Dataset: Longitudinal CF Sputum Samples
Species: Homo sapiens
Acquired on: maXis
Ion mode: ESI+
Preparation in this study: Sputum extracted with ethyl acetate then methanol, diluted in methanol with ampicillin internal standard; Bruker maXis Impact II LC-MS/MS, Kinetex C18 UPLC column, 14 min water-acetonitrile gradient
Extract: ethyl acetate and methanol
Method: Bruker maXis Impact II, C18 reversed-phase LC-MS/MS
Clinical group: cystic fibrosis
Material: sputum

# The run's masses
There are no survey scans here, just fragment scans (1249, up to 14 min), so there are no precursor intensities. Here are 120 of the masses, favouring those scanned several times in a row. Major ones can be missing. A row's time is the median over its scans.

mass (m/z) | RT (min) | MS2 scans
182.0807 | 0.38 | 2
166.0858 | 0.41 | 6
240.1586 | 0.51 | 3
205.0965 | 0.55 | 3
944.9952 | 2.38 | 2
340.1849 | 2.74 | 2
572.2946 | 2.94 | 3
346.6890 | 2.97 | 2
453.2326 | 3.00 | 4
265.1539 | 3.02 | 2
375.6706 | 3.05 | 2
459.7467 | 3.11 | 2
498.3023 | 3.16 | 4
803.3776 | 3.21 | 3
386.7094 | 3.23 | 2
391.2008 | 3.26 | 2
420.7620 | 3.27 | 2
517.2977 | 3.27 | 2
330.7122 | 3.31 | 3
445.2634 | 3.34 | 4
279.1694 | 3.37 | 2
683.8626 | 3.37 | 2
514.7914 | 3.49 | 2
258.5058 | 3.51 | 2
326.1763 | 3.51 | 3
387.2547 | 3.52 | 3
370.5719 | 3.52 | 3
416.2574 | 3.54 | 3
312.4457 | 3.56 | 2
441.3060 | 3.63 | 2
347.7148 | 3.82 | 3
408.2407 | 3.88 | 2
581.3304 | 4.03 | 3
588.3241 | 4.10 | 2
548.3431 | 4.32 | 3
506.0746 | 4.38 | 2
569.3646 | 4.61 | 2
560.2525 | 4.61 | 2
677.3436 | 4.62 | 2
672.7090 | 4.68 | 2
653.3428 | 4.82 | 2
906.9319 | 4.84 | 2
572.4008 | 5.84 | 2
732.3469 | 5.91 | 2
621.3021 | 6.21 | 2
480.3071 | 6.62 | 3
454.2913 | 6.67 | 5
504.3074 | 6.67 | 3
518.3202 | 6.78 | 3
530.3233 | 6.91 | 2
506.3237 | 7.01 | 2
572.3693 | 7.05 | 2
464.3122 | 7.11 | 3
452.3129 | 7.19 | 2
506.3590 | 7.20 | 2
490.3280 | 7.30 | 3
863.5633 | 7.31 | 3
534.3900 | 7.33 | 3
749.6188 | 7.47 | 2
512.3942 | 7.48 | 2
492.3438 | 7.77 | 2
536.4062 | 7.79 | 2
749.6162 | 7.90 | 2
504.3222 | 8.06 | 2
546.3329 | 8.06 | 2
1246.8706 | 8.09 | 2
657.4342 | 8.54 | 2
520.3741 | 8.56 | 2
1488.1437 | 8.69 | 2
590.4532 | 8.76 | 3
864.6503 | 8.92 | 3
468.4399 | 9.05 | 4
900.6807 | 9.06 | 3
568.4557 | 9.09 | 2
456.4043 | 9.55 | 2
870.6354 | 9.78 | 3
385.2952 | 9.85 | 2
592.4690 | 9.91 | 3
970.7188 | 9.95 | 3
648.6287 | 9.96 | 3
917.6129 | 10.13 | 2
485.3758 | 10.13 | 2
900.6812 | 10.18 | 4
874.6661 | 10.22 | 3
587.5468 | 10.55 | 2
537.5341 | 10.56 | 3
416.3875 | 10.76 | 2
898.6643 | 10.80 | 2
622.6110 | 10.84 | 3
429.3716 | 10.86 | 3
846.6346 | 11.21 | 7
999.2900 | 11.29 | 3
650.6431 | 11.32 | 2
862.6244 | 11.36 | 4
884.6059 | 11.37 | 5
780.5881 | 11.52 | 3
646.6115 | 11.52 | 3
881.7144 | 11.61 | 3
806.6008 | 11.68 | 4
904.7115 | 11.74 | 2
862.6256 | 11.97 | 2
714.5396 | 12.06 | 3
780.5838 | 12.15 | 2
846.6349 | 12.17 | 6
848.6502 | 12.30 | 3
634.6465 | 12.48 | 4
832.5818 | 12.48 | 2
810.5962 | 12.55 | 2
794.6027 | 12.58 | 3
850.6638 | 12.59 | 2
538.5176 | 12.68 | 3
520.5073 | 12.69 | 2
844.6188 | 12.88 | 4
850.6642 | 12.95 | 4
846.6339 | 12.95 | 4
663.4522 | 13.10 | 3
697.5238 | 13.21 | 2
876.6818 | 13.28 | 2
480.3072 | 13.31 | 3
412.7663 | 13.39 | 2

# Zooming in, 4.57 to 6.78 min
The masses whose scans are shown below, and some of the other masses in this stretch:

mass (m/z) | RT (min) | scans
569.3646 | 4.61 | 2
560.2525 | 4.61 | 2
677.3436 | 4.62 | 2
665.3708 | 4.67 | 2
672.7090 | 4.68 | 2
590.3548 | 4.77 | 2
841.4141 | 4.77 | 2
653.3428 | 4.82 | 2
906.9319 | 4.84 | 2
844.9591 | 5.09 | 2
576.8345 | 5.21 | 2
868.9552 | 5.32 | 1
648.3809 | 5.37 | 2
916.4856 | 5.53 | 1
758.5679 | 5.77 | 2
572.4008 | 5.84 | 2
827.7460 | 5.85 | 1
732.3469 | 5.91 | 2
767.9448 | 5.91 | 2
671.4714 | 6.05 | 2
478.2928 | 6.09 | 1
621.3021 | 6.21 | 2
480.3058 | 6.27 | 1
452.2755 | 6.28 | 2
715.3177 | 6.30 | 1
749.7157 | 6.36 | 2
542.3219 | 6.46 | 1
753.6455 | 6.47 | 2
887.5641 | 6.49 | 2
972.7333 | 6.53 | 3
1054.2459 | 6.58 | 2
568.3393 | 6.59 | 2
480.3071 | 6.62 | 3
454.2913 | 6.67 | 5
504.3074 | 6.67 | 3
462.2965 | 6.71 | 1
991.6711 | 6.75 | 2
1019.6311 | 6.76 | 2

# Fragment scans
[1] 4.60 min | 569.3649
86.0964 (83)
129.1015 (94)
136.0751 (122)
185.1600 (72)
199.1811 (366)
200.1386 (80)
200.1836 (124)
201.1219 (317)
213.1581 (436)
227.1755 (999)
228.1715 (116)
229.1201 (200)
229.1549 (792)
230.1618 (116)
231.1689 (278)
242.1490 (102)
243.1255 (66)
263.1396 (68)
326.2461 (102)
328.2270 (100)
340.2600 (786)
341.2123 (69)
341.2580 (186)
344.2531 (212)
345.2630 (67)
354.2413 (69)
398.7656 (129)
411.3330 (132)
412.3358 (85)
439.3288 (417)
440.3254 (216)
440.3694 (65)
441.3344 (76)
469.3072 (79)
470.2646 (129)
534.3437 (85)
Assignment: Ion C27H49N6O7+, likely [M+H]+ of C27H48N6O7; structure open. This scan alone may not settle the call.
Annotated peaks: 86.0964 C5H12N+; 129.1015 C6H13N2O+; 136.0751 C8H10NO+; 200.1386 C9H18N3O2+; 227.1755 C12H23N2O2+; 229.1549 C11H21N2O3+; 231.1689 C11H23N2O3+; 242.1490 C11H20N3O3+; 263.1396 C14H19N2O3+; 326.2461 C22H32NO+; 328.2270 C21H30NO2+; 341.2123 C11H29N6O6+; 341.2580 C22H33N2O+; 344.2531 C17H34N3O4+; 411.3330 C22H43N4O3+ loss of C5H6N2O4

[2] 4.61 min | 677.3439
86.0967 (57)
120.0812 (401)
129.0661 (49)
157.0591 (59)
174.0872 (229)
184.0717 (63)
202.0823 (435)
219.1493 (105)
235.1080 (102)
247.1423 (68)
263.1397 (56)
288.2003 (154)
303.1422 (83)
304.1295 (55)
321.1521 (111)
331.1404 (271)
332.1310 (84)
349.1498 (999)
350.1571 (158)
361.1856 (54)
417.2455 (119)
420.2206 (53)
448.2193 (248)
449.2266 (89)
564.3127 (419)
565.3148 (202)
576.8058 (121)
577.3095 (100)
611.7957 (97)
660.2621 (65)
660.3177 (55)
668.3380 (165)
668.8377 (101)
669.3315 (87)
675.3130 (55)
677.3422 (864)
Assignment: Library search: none. Formula: undetermined. By mass alone: 120.0812 C8H10N+, 86.0967 C5H12N+.

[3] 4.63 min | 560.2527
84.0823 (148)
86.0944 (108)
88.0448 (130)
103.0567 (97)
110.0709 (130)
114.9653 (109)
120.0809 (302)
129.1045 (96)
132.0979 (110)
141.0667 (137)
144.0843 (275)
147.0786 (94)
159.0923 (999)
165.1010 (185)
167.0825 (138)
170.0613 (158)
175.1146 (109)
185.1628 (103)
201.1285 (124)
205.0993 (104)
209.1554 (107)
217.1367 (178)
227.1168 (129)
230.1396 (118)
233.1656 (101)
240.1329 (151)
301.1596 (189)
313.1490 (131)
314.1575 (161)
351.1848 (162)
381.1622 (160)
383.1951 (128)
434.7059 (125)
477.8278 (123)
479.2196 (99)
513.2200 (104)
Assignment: Tentative composition C27H38N5O6S+.
Annotated peaks: 103.0567 C5H11S+; 110.0709 C5H8N3+; 120.0809 C8H10N+; 144.0843 C7H14NS+; 159.0923 C10H11N2+; 165.1010 C9H13N2O+; 170.0613 C6H10N4S+•; 175.1146 C9H19OS+; 205.0993 C8H17N2O2S+; 217.1367 C10H21N2OS+; 230.1396 C12H16N5+; 240.1329 C11H18N3O3+; 301.1596 C17H23N3S+•; 313.1490 C13H21N4O5+; 314.1575 C19H24NOS+; 381.1622 C22H25N2O2S+ loss of C5H13N3O4; 479.2196 C24H35N2O6S+ loss of C3H3N3

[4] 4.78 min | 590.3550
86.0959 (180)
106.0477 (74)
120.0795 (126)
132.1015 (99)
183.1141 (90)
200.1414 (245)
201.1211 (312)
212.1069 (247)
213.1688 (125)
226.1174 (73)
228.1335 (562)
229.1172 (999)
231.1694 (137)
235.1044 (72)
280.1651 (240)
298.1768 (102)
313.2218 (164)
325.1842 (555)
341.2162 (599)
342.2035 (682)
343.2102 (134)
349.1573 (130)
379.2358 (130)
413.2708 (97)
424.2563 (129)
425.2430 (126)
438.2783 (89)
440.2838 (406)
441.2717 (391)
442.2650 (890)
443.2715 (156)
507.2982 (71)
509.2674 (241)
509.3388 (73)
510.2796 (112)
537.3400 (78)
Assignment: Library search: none. Formula: undetermined. By mass alone: 132.1015 C6H14NO2+, 86.0959 C5H12N+.

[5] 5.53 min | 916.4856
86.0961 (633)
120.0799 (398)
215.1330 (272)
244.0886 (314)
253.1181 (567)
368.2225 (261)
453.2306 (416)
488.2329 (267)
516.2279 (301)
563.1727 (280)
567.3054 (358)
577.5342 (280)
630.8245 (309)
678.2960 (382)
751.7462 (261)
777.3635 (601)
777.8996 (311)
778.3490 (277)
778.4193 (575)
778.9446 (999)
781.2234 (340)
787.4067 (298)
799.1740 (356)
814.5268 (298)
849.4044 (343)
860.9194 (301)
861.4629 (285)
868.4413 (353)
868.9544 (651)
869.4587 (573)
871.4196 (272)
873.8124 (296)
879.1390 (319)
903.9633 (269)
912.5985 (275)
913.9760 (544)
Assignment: Tentative composition C42H66N11O12+.

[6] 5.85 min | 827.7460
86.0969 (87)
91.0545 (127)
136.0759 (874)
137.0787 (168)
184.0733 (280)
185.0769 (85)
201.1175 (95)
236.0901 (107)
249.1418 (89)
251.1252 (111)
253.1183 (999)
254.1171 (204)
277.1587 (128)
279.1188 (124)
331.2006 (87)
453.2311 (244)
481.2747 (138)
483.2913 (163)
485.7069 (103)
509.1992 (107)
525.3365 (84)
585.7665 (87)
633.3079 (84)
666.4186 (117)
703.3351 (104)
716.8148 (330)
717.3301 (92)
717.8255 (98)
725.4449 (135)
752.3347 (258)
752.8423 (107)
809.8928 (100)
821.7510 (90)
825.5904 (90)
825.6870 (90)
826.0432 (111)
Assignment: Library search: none. Formula: undetermined. By mass alone: 136.0759 C8H10NO+, 91.0545 C7H7+, 86.0969 C5H12N+.

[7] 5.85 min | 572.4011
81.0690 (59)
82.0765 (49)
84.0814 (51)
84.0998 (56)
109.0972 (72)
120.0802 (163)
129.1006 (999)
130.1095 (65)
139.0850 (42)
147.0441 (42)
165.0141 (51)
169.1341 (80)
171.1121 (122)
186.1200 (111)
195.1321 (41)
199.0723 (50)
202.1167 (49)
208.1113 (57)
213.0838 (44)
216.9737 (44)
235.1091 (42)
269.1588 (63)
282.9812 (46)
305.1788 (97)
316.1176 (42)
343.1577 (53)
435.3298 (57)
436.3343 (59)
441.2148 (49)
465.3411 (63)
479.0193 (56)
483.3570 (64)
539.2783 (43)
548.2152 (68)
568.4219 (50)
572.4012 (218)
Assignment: Ion C28H54N5O7+, likely [M+H]+ of C28H53N5O7; structure open. This scan alone may not settle the call.
Candidates for C28H53N5O7 [M+H]+, with the chance of each: 10% CCCCCCCCCCCCCC(=O)NCC(=O)NC(CCCCN)C(=O)NC(CO)C(=O)NC(C)C(=O)O (in silico); 90% other
Annotated peaks: 81.0690 C6H9+; 84.0814 C5H10N+; 120.0802 C8H10N+; 147.0441 C9H7O2+; 165.0141 C3H5N2O6+; 169.1341 C9H17N2O+; 171.1121 C8H15N2O2+; 208.1113 C15H14N+; 269.1588 C11H25O7+; 435.3298 C23H47O7+ loss of C5H7N5; 465.3411 C25H45N4O4+ loss of C3H9NO3; 572.4012 C28H54N5O7+ (precursor)

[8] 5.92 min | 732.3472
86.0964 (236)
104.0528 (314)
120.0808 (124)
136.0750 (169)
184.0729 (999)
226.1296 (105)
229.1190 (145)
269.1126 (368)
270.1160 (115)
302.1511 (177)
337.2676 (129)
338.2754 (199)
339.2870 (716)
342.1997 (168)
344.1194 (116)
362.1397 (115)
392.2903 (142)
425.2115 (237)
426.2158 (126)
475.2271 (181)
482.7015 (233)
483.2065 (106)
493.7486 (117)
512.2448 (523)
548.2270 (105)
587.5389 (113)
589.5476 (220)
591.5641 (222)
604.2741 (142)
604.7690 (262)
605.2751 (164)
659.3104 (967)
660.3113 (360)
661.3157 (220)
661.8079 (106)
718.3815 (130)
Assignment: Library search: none. Formula: undetermined. By mass alone: 120.0808 C8H10N+, 86.0964 C5H12N+.

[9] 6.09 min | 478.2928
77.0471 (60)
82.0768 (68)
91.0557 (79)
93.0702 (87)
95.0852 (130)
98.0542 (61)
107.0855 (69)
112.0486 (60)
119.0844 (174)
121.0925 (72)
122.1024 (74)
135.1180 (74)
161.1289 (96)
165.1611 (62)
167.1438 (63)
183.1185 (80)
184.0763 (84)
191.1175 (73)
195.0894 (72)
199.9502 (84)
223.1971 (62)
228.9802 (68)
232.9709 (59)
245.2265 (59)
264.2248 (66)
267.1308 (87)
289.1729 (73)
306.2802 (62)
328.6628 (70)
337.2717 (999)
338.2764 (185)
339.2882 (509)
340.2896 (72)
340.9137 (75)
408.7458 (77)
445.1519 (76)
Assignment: Tentative composition C23H45NO7P+. Class: Glycerophospholipids.
Annotated peaks: 93.0702 C7H9+; 95.0852 C7H11+; 107.0855 C8H11+; 119.0844 C9H11+; 245.2265 C18H29+; 337.2717 C21H37O3+ loss of C2H8NO4P; 339.2882 C21H39O3+ loss of C2H6NO4P

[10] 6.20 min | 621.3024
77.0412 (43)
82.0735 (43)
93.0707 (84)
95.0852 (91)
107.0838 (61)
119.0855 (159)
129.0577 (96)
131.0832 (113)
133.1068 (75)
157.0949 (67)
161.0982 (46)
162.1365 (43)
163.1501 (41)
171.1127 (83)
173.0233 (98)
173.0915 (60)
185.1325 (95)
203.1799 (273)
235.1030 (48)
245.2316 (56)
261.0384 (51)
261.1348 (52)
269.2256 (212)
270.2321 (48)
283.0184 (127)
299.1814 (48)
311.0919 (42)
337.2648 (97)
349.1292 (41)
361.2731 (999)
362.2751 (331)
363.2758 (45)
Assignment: Tentative composition C29H50O12P+. This ion alone may not settle the call.
Annotated peaks: 93.0707 C7H9+; 95.0852 C7H11+; 119.0855 C9H11+; 185.1325 C14H17+; 203.1799 C15H23+; 261.0384 C13H9O6+; 269.2256 C20H29+; 311.0919 C18H15O5+; 361.2731 C23H37O3+

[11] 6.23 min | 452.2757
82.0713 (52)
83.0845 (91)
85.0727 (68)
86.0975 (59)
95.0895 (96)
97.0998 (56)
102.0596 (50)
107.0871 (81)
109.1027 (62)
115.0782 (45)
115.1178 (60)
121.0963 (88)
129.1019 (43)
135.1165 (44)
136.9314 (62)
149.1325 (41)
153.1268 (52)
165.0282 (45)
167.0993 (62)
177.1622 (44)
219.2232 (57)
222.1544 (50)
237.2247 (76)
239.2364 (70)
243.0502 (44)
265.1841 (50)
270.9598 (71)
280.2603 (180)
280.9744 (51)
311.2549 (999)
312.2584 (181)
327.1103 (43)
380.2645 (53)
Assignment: Tentative composition C21H43NO7P+.

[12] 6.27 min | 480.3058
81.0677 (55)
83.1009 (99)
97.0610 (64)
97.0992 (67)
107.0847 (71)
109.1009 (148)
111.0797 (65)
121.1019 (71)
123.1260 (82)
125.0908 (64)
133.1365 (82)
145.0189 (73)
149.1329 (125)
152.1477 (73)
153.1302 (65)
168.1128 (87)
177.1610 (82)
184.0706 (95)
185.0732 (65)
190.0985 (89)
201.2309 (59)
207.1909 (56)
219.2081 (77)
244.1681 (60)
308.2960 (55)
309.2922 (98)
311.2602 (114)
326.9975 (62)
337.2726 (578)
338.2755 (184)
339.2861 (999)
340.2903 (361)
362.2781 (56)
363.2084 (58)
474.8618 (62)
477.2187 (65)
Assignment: Tentative composition C23H47NO7P+.

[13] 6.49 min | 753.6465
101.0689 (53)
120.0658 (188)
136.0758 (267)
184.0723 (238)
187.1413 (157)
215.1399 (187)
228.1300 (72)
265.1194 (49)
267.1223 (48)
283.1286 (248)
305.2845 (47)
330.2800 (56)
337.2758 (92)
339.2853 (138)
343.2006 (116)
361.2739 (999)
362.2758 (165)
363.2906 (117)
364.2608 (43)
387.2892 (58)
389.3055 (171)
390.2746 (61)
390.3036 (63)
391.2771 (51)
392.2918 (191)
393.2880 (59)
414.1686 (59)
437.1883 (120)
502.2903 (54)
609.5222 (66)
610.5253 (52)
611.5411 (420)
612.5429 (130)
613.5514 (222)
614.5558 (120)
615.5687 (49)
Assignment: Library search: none. Formula: undetermined. By mass alone: 136.0758 C8H10NO+, 120.0658 C4H10NO3+.

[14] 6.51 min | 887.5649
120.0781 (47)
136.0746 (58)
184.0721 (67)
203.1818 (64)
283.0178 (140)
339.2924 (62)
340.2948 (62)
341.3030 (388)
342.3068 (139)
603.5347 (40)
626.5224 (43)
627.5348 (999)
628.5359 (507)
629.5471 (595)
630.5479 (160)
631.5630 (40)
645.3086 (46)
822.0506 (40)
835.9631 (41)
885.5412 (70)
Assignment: Tentatively the lipid PI 38:4 (C47H83O13P, [M+H]+).
Annotated peaks: 341.3030 C21H41O3+; 603.5347 C39H71O4+; 627.5348 C41H71O4+; 629.5471 C41H73O4+; 631.5630 C41H75O4+

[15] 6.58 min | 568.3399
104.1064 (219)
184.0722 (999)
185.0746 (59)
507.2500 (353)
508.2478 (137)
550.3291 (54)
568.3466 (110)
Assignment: Probably LPC 22:6, C30H50NO7P, as [M+H]+.
Annotated peaks: 104.1064 C5H14NO+; 550.3291 C30H49NO6P+ loss of H2O

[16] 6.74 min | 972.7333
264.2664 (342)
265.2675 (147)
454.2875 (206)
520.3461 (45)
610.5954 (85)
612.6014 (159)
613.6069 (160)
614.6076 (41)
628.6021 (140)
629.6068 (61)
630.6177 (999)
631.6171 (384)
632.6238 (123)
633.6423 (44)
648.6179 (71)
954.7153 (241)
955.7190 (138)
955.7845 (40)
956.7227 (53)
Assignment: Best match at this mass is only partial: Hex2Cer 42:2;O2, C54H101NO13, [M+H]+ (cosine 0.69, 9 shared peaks). Formula: undetermined.

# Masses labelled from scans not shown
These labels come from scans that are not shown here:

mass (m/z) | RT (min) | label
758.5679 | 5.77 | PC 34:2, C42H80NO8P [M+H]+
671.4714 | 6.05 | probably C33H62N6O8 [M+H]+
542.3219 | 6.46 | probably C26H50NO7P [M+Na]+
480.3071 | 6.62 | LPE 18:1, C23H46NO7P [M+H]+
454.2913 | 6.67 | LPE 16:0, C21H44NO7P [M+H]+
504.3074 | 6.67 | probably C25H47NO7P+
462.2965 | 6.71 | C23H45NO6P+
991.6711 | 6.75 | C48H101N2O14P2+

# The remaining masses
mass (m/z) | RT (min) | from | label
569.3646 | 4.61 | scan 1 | probably C27H48N6O7 [M+H]+
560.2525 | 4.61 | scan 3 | tentatively C27H38N5O6S+
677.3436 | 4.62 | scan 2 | unassigned
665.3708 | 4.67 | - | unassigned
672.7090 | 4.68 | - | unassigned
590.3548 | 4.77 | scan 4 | unassigned
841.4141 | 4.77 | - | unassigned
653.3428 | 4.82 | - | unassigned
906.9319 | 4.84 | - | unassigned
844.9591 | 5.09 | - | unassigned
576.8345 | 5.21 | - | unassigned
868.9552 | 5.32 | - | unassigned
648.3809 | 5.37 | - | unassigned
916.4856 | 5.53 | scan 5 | tentatively C42H66N11O12+
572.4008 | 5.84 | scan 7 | probably C28H53N5O7 [M+H]+
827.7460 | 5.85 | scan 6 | unassigned
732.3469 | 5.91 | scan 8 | unassigned
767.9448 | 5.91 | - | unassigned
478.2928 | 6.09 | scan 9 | tentatively C23H45NO7P+
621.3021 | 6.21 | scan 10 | tentatively C29H50O12P+
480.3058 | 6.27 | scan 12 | tentatively C23H47NO7P+
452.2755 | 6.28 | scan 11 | tentatively C21H43NO7P+
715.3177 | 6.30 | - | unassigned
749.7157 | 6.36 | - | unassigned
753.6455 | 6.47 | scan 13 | unassigned
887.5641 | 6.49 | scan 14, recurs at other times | tentatively PI 38:4, C47H83O13P [M+H]+ (perhaps background, or a peak's tail)
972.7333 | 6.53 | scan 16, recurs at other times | unassigned (perhaps background, or a peak's tail)
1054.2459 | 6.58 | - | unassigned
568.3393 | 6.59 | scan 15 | likely LPC 22:6, C30H50NO7P [M+H]+
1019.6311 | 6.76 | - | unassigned